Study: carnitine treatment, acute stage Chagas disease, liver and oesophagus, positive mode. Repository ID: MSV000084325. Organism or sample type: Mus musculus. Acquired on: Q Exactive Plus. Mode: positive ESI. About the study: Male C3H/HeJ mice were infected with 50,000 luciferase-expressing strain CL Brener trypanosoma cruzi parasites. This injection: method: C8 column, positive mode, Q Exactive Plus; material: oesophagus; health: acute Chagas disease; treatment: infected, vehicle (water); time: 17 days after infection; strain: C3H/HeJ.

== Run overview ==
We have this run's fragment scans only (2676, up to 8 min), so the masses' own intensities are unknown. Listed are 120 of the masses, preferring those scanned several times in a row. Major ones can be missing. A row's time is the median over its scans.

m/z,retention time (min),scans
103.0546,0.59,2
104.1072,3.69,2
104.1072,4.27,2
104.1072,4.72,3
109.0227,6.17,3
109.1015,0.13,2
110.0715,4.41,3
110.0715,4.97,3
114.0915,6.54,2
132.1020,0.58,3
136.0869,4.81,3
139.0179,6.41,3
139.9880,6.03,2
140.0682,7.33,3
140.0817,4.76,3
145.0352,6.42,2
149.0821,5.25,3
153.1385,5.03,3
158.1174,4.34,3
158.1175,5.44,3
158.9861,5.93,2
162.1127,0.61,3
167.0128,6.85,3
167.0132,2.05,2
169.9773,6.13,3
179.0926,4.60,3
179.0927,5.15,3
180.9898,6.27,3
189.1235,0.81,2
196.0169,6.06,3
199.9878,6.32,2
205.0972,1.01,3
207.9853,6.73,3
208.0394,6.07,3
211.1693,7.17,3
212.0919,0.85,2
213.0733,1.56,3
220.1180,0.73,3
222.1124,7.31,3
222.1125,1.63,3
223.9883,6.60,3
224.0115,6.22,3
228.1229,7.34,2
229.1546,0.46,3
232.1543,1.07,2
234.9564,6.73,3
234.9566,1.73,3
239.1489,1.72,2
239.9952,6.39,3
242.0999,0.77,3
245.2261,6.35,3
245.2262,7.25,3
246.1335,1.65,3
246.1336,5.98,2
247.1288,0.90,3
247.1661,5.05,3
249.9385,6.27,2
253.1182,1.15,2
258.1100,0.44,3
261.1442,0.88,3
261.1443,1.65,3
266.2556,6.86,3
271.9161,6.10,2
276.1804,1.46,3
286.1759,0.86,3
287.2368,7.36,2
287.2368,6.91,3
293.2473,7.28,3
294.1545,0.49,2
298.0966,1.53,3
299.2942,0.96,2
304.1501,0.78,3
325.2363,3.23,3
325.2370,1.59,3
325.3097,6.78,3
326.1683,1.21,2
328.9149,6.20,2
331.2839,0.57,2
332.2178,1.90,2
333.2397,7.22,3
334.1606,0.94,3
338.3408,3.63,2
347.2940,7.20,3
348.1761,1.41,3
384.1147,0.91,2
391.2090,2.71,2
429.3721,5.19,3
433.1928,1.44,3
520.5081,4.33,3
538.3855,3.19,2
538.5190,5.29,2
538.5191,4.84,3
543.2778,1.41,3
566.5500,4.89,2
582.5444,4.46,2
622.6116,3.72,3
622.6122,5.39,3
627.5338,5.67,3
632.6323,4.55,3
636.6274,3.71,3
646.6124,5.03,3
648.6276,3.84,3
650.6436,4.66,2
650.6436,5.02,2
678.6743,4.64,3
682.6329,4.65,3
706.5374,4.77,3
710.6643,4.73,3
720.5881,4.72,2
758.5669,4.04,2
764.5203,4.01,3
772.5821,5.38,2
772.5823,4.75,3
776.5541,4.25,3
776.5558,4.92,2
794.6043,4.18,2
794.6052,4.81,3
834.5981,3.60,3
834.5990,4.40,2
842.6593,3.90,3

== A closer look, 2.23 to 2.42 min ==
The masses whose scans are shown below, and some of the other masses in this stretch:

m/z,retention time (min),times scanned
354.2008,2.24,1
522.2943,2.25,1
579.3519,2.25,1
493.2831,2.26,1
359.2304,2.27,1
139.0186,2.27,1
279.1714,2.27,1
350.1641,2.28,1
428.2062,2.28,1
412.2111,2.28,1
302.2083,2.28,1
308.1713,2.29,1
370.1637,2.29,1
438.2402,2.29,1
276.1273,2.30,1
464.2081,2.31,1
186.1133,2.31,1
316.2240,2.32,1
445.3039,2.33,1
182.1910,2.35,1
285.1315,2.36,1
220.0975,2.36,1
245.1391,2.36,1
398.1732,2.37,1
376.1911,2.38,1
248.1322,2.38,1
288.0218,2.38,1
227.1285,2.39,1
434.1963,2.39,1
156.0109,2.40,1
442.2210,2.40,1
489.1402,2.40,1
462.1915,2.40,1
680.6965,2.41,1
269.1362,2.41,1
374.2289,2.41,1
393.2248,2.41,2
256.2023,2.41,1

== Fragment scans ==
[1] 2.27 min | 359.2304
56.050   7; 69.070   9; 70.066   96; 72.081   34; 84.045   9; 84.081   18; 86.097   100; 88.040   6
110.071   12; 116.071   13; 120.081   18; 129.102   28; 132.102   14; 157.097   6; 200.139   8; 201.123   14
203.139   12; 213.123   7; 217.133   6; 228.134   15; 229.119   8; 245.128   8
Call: Ion C16H31N4O5+, likely [M+H]+ of C16H30N4O5; structure open. Estimated probability 0.93.
Peak formulas, by exact mass:
56.050 C3H6N+
69.070 C5H9+
70.066 C4H8N+
72.081 C4H10N+
84.045 C4H6NO+
84.081 C5H10N+
86.097 C5H12N+
88.040 C3H6NO2+
110.071 C5H8N3+
116.071 C5H10NO2+
120.081 C8H10N+
129.102 C6H13N2O+
132.102 C6H14NO2+
157.097 C7H13N2O2+
200.139 C9H18N3O2+
201.123 C9H17N2O3+
203.139 C9H19N2O3+
213.123 C10H17N2O3+
217.133 C13H17N2O+
228.134 C10H18N3O3+
229.119 C10H17N2O4+
245.128 C14H17N2O2+

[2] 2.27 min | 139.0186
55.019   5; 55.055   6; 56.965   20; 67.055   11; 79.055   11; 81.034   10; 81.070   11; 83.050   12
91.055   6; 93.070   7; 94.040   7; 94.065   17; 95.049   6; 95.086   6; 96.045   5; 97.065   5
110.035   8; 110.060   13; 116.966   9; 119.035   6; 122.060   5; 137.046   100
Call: Likely inorganic or metal-containing ion. This scan alone may not settle the call. Estimated probability 0.68.

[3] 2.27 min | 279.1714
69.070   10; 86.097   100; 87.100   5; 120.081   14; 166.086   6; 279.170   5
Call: [M+H]+, C15H22N2O3, CC(C)CC(N)C(=O)NC(Cc1ccccc1)C(=O)O, H-Leu-Phe-OH [level 2] A positional isomer or stereoisomer could give the same spectrum. Compound class: Carboxylic acids and derivatives.
Peak formulas, by exact mass:
69.070 C5H9+
86.097 C5H12N+
120.081 C8H10N+
166.086 C9H12NO2+
279.170 C15H23N2O3+ (precursor)

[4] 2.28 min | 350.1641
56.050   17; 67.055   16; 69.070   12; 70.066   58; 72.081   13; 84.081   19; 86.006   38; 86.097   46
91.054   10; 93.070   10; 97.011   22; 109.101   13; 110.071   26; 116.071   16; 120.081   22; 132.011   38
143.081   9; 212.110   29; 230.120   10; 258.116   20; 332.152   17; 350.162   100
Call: Ion C15H28NO6S+, likely [M+H]+ of C15H27NO6S; structure open. Estimated probability 0.88.
Candidates for C15H27NO6S [M+H]+, with the chance of each:
O=C(CCCCCCCC1NC(C(=O)O)CS1)OCC(O)CO (in silico), p=0.21
not listed, p=0.79
Peak formulas, by exact mass:
56.050 C3H6N+
67.055 C5H7+
69.070 C5H9+
70.066 C4H8N+
72.081 C4H10N+
84.081 C5H10N+
86.006 C3H4NS+
86.097 C5H12N+
91.054 C7H7+
93.070 C7H9+
97.011 C5H5S+
109.101 C8H13+
116.071 C5H10NO2+
120.081 C8H10N+
132.011 C4H6NO2S+
212.110 C11H18NOS+
230.120 C11H20NO2S+
258.116 C12H20NO3S+ (loss of C3H8O3)
332.152 C15H26NO5S+ (loss of H2O)
350.162 C15H28NO6S+ (precursor)

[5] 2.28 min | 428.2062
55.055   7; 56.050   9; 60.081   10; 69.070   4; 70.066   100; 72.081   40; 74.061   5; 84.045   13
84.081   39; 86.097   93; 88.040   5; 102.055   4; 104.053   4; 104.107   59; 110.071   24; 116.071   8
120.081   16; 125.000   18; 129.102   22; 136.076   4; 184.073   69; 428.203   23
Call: Ion C17H35NO9P+, likely [M+H]+ of C17H34NO9P; structure open. This scan alone may not settle the call. Estimated probability 0.71.
Peak formulas, by exact mass:
55.055 C4H7+
56.050 C3H6N+
60.081 C3H10N+
69.070 C5H9+
70.066 C4H8N+
72.081 C4H10N+
74.061 C3H8NO+
84.045 C4H6NO+
84.081 C5H10N+
86.097 C5H12N+
88.040 C3H6NO2+
102.055 C4H8NO2+
104.107 C5H14NO+
116.071 C5H10NO2+
120.081 C8H10N+
125.000 C2H6O4P+
136.076 C8H10NO+
184.073 C5H15NO4P+
428.203 C17H35NO9P+ (precursor)

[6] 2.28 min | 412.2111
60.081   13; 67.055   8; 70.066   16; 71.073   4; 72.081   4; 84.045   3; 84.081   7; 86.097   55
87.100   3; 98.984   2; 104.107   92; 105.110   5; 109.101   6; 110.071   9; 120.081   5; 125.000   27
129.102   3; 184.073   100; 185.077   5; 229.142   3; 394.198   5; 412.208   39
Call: A weak lead: LPC 9:1;O, C17H34NO8P, [M+H]+. Estimated probability 0.75.
Peak formulas, by exact mass:
60.081 C3H10N+
67.055 C5H7+
70.066 C4H8N+
72.081 C4H10N+
84.081 C5H10N+
86.097 C5H12N+
104.107 C5H14NO+
109.101 C8H13+
120.081 C8H10N+
125.000 C2H6O4P+
184.073 C5H15NO4P+
394.198 C17H33NO7P+ (loss of H2O)
412.208 C17H35NO8P+ (precursor)

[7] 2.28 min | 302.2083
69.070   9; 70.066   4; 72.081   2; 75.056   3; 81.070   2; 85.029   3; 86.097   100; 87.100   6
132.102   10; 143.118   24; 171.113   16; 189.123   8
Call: Ion C14H28N3O4+, likely [M+H]+ of C14H27N3O4; structure open. Estimated probability 0.98.
Candidates for C14H27N3O4 [M+H]+, with the chance of each:
Gly-Ile-Ile, CCC(C)C(NC(=O)C(NC(=O)CN)C(C)CC)C(=O)O, p=0.17
Gly-Leu-Ile, CCC(C)C(NC(=O)C(CC(C)C)NC(=O)CN)C(=O)O, p=0.05
Gly-Ile-Leu, CCC(C)C(NC(=O)CN)C(=O)NC(CC(C)C)C(=O)O, p=0.04
not listed, p=0.74
Peak formulas, by exact mass:
69.070 C5H9+
86.097 C5H12N+
132.102 C6H14NO2+
143.118 C7H15N2O+
171.113 C8H15N2O2+
189.123 C8H17N2O3+

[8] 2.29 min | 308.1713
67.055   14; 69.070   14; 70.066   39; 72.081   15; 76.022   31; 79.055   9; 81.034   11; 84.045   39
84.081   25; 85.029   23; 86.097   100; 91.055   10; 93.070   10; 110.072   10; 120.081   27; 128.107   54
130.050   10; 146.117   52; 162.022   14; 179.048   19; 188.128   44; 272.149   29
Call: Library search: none. Candidate ion formulas, none certain: C13H26NO7+, score 0.35. Low-mass fragments fit 130.050 C5H8NO3+, 93.070 C7H9+, 91.055 C7H7+, 86.097 C5H12N+, 85.029 C4H5O2+, 84.081 C5H10N+, 84.045 C4H6NO+, 81.034 C5H5O+, 79.055 C6H7+, 72.081 C4H10N+, 70.066 C4H8N+, 69.070 C5H9+, 67.055 C5H7+. Commonly read as 86.097 (leucine or isoleucine immonium), 84.081 (lysine or pipecolate immonium), 84.045 (glutamate or glutamine fragment), though other structures fit.

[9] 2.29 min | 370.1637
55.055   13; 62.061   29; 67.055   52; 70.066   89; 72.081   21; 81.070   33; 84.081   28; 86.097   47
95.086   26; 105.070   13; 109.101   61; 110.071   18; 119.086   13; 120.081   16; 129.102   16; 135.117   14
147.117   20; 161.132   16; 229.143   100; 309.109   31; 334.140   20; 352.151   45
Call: A weak lead: LPE 9:1;O, C14H28NO8P, [M+H]+. This scan alone may not settle the call. Estimated probability 0.81.
Peak formulas, by exact mass:
55.055 C4H7+
62.061 C2H8NO+
67.055 C5H7+
70.066 C4H8N+
72.081 C4H10N+
81.070 C6H9+
84.081 C5H10N+
86.097 C5H12N+
95.086 C7H11+
105.070 C8H9+
109.101 C8H13+
119.086 C9H11+
120.081 C8H10N+
135.117 C10H15+
147.117 C11H15+
161.132 C12H17+
229.143 C12H21O4+
309.109 C12H22O7P+ (loss of C2H7NO)
352.151 C14H27NO7P+ (loss of H2O)

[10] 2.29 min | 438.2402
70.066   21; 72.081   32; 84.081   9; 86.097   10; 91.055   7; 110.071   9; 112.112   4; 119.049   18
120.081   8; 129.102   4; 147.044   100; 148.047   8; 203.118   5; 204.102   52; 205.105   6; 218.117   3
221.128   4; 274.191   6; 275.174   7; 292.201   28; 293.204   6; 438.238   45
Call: Tentative: Dicoumaroyl Spermidine (C25H31N3O4, [M+H]+), O=C(C=Cc1ccc(O)cc1)NCCCCNCCCNC(=O)C=Cc1ccc(O)cc1, or a close isomer. (Benzene and substituted derivatives).
Peak formulas, by exact mass:
72.081 C4H10N+
119.049 C8H7O+
147.044 C9H7O2+
203.118 C12H15N2O+
204.102 C12H14NO2+
221.128 C12H17N2O2+
274.191 C16H24N3O+
292.201 C16H26N3O2+
438.238 C25H32N3O4+ (precursor)

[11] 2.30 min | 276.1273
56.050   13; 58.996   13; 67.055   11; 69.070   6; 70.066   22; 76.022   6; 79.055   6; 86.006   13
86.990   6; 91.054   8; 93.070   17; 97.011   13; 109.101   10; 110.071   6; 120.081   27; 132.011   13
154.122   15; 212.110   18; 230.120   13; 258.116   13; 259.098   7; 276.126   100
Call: [M+H]+ of C12H21NO4S; best candidate, uncertain: 2-(7-carboxyheptyl)-1,3-thiazolidine-4-carboxylic acid, O=C(O)CCCCCCCC1NC(C(=O)O)CS1. Estimated probability 0.69.
Candidates for C12H21NO4S [M+H]+, with the chance of each:
2-(7-carboxyheptyl)-1,3-thiazolidine-4-carboxylic acid, O=C(O)CCCCCCCC1NC(C(=O)O)CS1, p=0.69
not listed, p=0.31
Peak formulas, by exact mass:
56.050 C3H6N+
58.996 C2H3S+
67.055 C5H7+
69.070 C5H9+
70.066 C4H8N+
76.022 C2H6NS+
79.055 C6H7+
86.006 C3H4NS+
86.990 C3H3OS+
91.054 C7H7+
93.070 C7H9+
97.011 C5H5S+
109.101 C8H13+
120.081 C8H10N+
132.011 C4H6NO2S+
154.122 C9H16NO+
212.110 C11H18NOS+ (loss of CH2O2 + H2O)
230.120 C11H20NO2S+ (loss of CH2O2)
258.116 C12H20NO3S+ (loss of H2O)
276.126 C12H22NO4S+ (precursor)

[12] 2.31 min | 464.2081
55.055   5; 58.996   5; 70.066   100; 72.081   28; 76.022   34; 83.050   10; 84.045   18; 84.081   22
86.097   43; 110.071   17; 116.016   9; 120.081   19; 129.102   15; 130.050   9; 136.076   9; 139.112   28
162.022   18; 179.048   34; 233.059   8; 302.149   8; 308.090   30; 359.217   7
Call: [M+H]+ of C19H33N3O8S; probably 4-hydroxynonenal glutathione, CCCCCC(O)C(CC=O)SCC(NC(=O)CCC(N)C(=O)O)C(=O)NCC(=O)O or a near isomer. Estimated probability 0.82.
Peak formulas, by exact mass:
55.055 C4H7+
58.996 C2H3S+
70.066 C4H8N+
72.081 C4H10N+
76.022 C2H6NS+
83.050 C5H7O+
84.045 C4H6NO+
84.081 C5H10N+
86.097 C5H12N+
110.071 C5H8N3+
116.016 C4H6NOS+
120.081 C8H10N+
129.102 C6H13N2O+
130.050 C5H8NO3+
136.076 C8H10NO+
139.112 C9H15O+
162.022 C5H8NO3S+
179.048 C5H11N2O3S+
308.090 C10H18N3O6S+
359.217 C17H31N2O6+

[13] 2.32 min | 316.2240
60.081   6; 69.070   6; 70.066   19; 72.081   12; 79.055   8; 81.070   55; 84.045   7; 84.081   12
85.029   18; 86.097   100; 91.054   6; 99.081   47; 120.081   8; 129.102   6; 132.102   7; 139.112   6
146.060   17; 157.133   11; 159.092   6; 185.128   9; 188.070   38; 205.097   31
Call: Ion C15H30N3O4+, likely [M+H]+ of C15H29N3O4; structure open. This scan alone may not settle the call. Estimated probability 0.87.
Peak formulas, by exact mass:
60.081 C3H10N+
69.070 C5H9+
70.066 C4H8N+
72.081 C4H10N+
79.055 C6H7+
81.070 C6H9+
84.045 C4H6NO+
84.081 C5H10N+
85.029 C4H5O2+
86.097 C5H12N+
91.054 C7H7+
99.081 C6H11O+
120.081 C8H10N+
129.102 C6H13N2O+
132.102 C6H14NO2+
139.112 C9H15O+
146.060 C9H8NO+
157.133 C8H17N2O+
159.092 C10H11N2+
185.128 C9H17N2O2+

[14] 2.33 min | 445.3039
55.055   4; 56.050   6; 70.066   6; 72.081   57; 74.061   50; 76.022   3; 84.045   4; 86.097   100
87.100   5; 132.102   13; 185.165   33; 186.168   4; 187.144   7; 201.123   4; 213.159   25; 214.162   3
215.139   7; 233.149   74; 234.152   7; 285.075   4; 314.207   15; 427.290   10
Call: Ion C21H41N4O6+, likely [M+H]+ of C21H40N4O6; structure open. Estimated probability 0.99.
Peak formulas, by exact mass:
56.050 C3H6N+
70.066 C4H8N+
72.081 C4H10N+
74.061 C3H8NO+
84.045 C4H6NO+
86.097 C5H12N+
132.102 C6H14NO2+
185.165 C10H21N2O+
187.144 C9H19N2O2+
213.159 C11H21N2O2+
215.139 C10H19N2O3+
233.149 C10H21N2O4+
314.207 C15H28N3O4+
427.290 C21H39N4O5+ (loss of H2O)

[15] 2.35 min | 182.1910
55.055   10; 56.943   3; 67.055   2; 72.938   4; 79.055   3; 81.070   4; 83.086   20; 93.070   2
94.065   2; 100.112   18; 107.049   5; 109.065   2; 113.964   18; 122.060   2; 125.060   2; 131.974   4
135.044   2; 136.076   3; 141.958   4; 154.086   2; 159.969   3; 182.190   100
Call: Ion formula C12H24N+; adduct and structure open. Estimated probability 1.00. Class: Organonitrogen compounds.
Peak formulas, by exact mass:
55.055 C4H7+
67.055 C5H7+
79.055 C6H7+
81.070 C6H9+
83.086 C6H11+ (loss of C6H13N)
93.070 C7H9+
100.112 C6H14N+ (loss of C6H10)
182.190 C12H24N+ (precursor)

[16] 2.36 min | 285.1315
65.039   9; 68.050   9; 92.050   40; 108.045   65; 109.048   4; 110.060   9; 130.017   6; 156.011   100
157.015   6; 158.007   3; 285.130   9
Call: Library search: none. Formula: undetermined. Low-mass fragments fit 92.050 C6H6N+, 68.050 C4H6N+, 65.039 C5H5+.

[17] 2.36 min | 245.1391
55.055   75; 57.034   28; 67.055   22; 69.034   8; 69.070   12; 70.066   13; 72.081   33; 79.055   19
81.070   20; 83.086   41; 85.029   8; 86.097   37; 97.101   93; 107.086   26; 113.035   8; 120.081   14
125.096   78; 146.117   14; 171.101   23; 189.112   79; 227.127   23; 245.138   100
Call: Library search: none. Formula: undetermined. Mass differences fit C6H10O5 to 83.086. Low-mass fragments fit 120.081 C8H10N+, 107.086 C8H11+, 97.101 C7H13+, 86.097 C5H12N+, 85.029 C4H5O2+, 83.086 C6H11+, 81.070 C6H9+, 79.055 C6H7+, 72.081 C4H10N+, 70.066 C4H8N+, 69.070 C5H9+, 69.034 C4H5O+, 67.055 C5H7+, 57.034 C3H5O+, 55.055 C4H7+. Commonly read as 120.081 (phenylalanine immonium), 86.097 (leucine or isoleucine immonium), though other structures fit.

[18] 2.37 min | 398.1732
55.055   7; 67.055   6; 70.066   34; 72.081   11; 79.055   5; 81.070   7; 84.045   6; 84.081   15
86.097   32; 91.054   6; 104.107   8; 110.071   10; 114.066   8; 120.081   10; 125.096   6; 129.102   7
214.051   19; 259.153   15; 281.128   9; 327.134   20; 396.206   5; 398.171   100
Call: Ion formula probably C16H29N3NaO5S+. Estimated probability 0.65.
Peak formulas, by exact mass:
55.055 C4H7+
67.055 C5H7+
70.066 C4H8N+
72.081 C4H10N+
79.055 C6H7+
81.070 C6H9+
84.045 C4H6NO+
84.081 C5H10N+
86.097 C5H12N+
91.054 C7H7+
104.107 C5H14NO+
110.071 C5H8N3+
114.066 C4H8N3O+
120.081 C8H10N+
125.096 C8H13O+
129.102 C6H13N2O+
281.128 C12H22N2NaO2S+
327.134 C13H24N2NaO4S+ (loss of C3H5NO)
398.171 C16H29N3NaO5S+ (precursor)

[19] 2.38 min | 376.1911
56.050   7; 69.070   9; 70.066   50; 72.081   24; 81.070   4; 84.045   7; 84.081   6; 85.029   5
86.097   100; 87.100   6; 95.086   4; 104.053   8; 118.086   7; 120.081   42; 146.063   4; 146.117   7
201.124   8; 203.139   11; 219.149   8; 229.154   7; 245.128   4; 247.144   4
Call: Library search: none. Formula: undetermined. Low-mass fragments fit 120.081 C8H10N+, 118.086 C5H12NO2+, 86.097 C5H12N+, 85.029 C4H5O2+, 84.081 C5H10N+, 84.045 C4H6NO+, 72.081 C4H10N+, 70.066 C4H8N+, 69.070 C5H9+, 56.050 C3H6N+. Commonly read as 120.081 (phenylalanine immonium), 86.097 (leucine or isoleucine immonium), 70.066 (proline immonium), though other structures fit.

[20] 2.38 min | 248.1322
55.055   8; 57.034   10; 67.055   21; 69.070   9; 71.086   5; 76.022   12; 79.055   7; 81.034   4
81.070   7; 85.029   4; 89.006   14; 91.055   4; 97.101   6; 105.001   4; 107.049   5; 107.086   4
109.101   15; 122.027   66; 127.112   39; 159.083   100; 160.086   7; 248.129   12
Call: Ion C11H22NO3S+, likely [M+H]+ of C11H21NO3S; structure open. Estimated probability 0.98. Class: Carboxylic acids and derivatives.
Candidates for C11H21NO3S [M+H]+, with the chance of each:
CCCCCC(=O)CCSCC(N)C(=O)O (in silico), p=0.16
not listed, p=0.84
Peak formulas, by exact mass:
55.055 C4H7+
57.034 C3H5O+
67.055 C5H7+
69.070 C5H9+
71.086 C5H11+
76.022 C2H6NS+
79.055 C6H7+
81.034 C5H5O+
81.070 C6H9+
89.006 C3H5OS+
91.055 C7H7+
97.101 C7H13+
107.049 C7H7O+
109.101 C8H13+
122.027 C3H8NO2S+
127.112 C8H15O+
159.083 C8H15OS+ (loss of C3H7NO2)
248.129 C11H22NO3S+ (precursor)

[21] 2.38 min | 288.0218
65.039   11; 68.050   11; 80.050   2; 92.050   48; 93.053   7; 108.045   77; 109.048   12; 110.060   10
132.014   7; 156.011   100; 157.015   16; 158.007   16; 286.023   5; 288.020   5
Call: Ion C10H11ClN3O3S+, likely [M+H]+ of C10H10ClN3O3S; structure open. This scan alone may not settle the call. Estimated probability 0.75.
Candidates for C10H10ClN3O3S [M+H]+, with the chance of each:
Cc1onc(NS(=O)(=O)c2ccc(N)cc2)c1Cl, p=0.47
not listed, p=0.53
Peak formulas, by exact mass:
65.039 C5H5+
68.050 C4H6N+
92.050 C6H6N+
108.045 C6H6NO+
110.060 C6H8NO+
156.011 C6H6NO2S+
288.020 C10H11ClN3O3S+ (precursor)

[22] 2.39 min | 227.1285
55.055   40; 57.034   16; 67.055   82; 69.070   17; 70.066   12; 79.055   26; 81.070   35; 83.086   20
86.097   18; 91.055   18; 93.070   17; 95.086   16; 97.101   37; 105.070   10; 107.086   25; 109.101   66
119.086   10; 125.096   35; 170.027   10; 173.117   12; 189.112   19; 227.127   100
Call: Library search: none. Candidate ion formulas, none certain: C13H15N4+, score 0.15. Mass differences fit C5H8O4 to 95.086, C6H10O4 to 81.070. Low-mass fragments fit 119.086 C9H11+, 109.101 C8H13+, 107.086 C8H11+, 105.070 C8H9+, 97.101 C7H13+, 95.086 C7H11+, 93.070 C7H9+, 91.055 C7H7+, 86.097 C5H12N+, 83.086 C6H11+, 81.070 C6H9+, 79.055 C6H7+, 70.066 C4H8N+, 69.070 C5H9+, 67.055 C5H7+, 57.034 C3H5O+, 55.055 C4H7+. Commonly read as 91.055 (benzyl or tropylium), 86.097 (leucine or isoleucine immonium), though other structures fit.

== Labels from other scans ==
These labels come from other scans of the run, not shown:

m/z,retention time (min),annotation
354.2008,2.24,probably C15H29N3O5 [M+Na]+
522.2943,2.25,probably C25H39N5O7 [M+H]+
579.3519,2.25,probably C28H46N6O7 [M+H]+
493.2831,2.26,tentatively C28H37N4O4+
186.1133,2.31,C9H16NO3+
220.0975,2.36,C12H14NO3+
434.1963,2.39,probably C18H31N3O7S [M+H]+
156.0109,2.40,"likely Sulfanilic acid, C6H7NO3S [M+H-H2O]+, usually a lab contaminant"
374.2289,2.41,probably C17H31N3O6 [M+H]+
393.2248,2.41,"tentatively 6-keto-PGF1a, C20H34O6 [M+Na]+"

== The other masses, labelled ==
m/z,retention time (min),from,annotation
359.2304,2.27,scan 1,probably C16H30N4O5 [M+H]+
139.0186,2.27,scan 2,probably an inorganic or metal-containing ion
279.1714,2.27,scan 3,"putatively H-Leu-Phe-OH or an isomer, C15H22N2O3 [M+H]+"
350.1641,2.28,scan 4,probably C15H27NO6S [M+H]+
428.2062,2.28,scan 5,probably C17H34NO9P [M+H]+
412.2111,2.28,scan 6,"tentatively LPC 9:1;O, C17H34NO8P [M+H]+"
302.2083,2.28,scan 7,probably C14H27N3O4 [M+H]+
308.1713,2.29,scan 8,no label
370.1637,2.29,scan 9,"tentatively LPE 9:1;O, C14H28NO8P [M+H]+"
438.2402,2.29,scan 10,"tentatively Dicoumaroyl Spermidine or an isomer, C25H31N3O4 [M+H]+"
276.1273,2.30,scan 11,"tentatively 2-(7-carboxyheptyl)-1,3-thiazolidine-4-carboxylic acid, C12H21NO4S [M+H]+"
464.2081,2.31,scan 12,"likely 4-hydroxynonenal glutathione or an isomer, C19H33N3O8S [M+H]+"
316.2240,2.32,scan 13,probably C15H29N3O4 [M+H]+
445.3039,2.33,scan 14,probably C21H40N4O6 [M+H]+
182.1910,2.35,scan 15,C12H24N+
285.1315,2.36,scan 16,no label
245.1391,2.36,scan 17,no label
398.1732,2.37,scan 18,tentatively C16H29N3NaO5S+
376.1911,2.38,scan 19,no label
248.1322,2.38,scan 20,probably C11H21NO3S [M+H]+
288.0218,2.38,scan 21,probably C10H10ClN3O3S [M+H]+
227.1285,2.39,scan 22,no label
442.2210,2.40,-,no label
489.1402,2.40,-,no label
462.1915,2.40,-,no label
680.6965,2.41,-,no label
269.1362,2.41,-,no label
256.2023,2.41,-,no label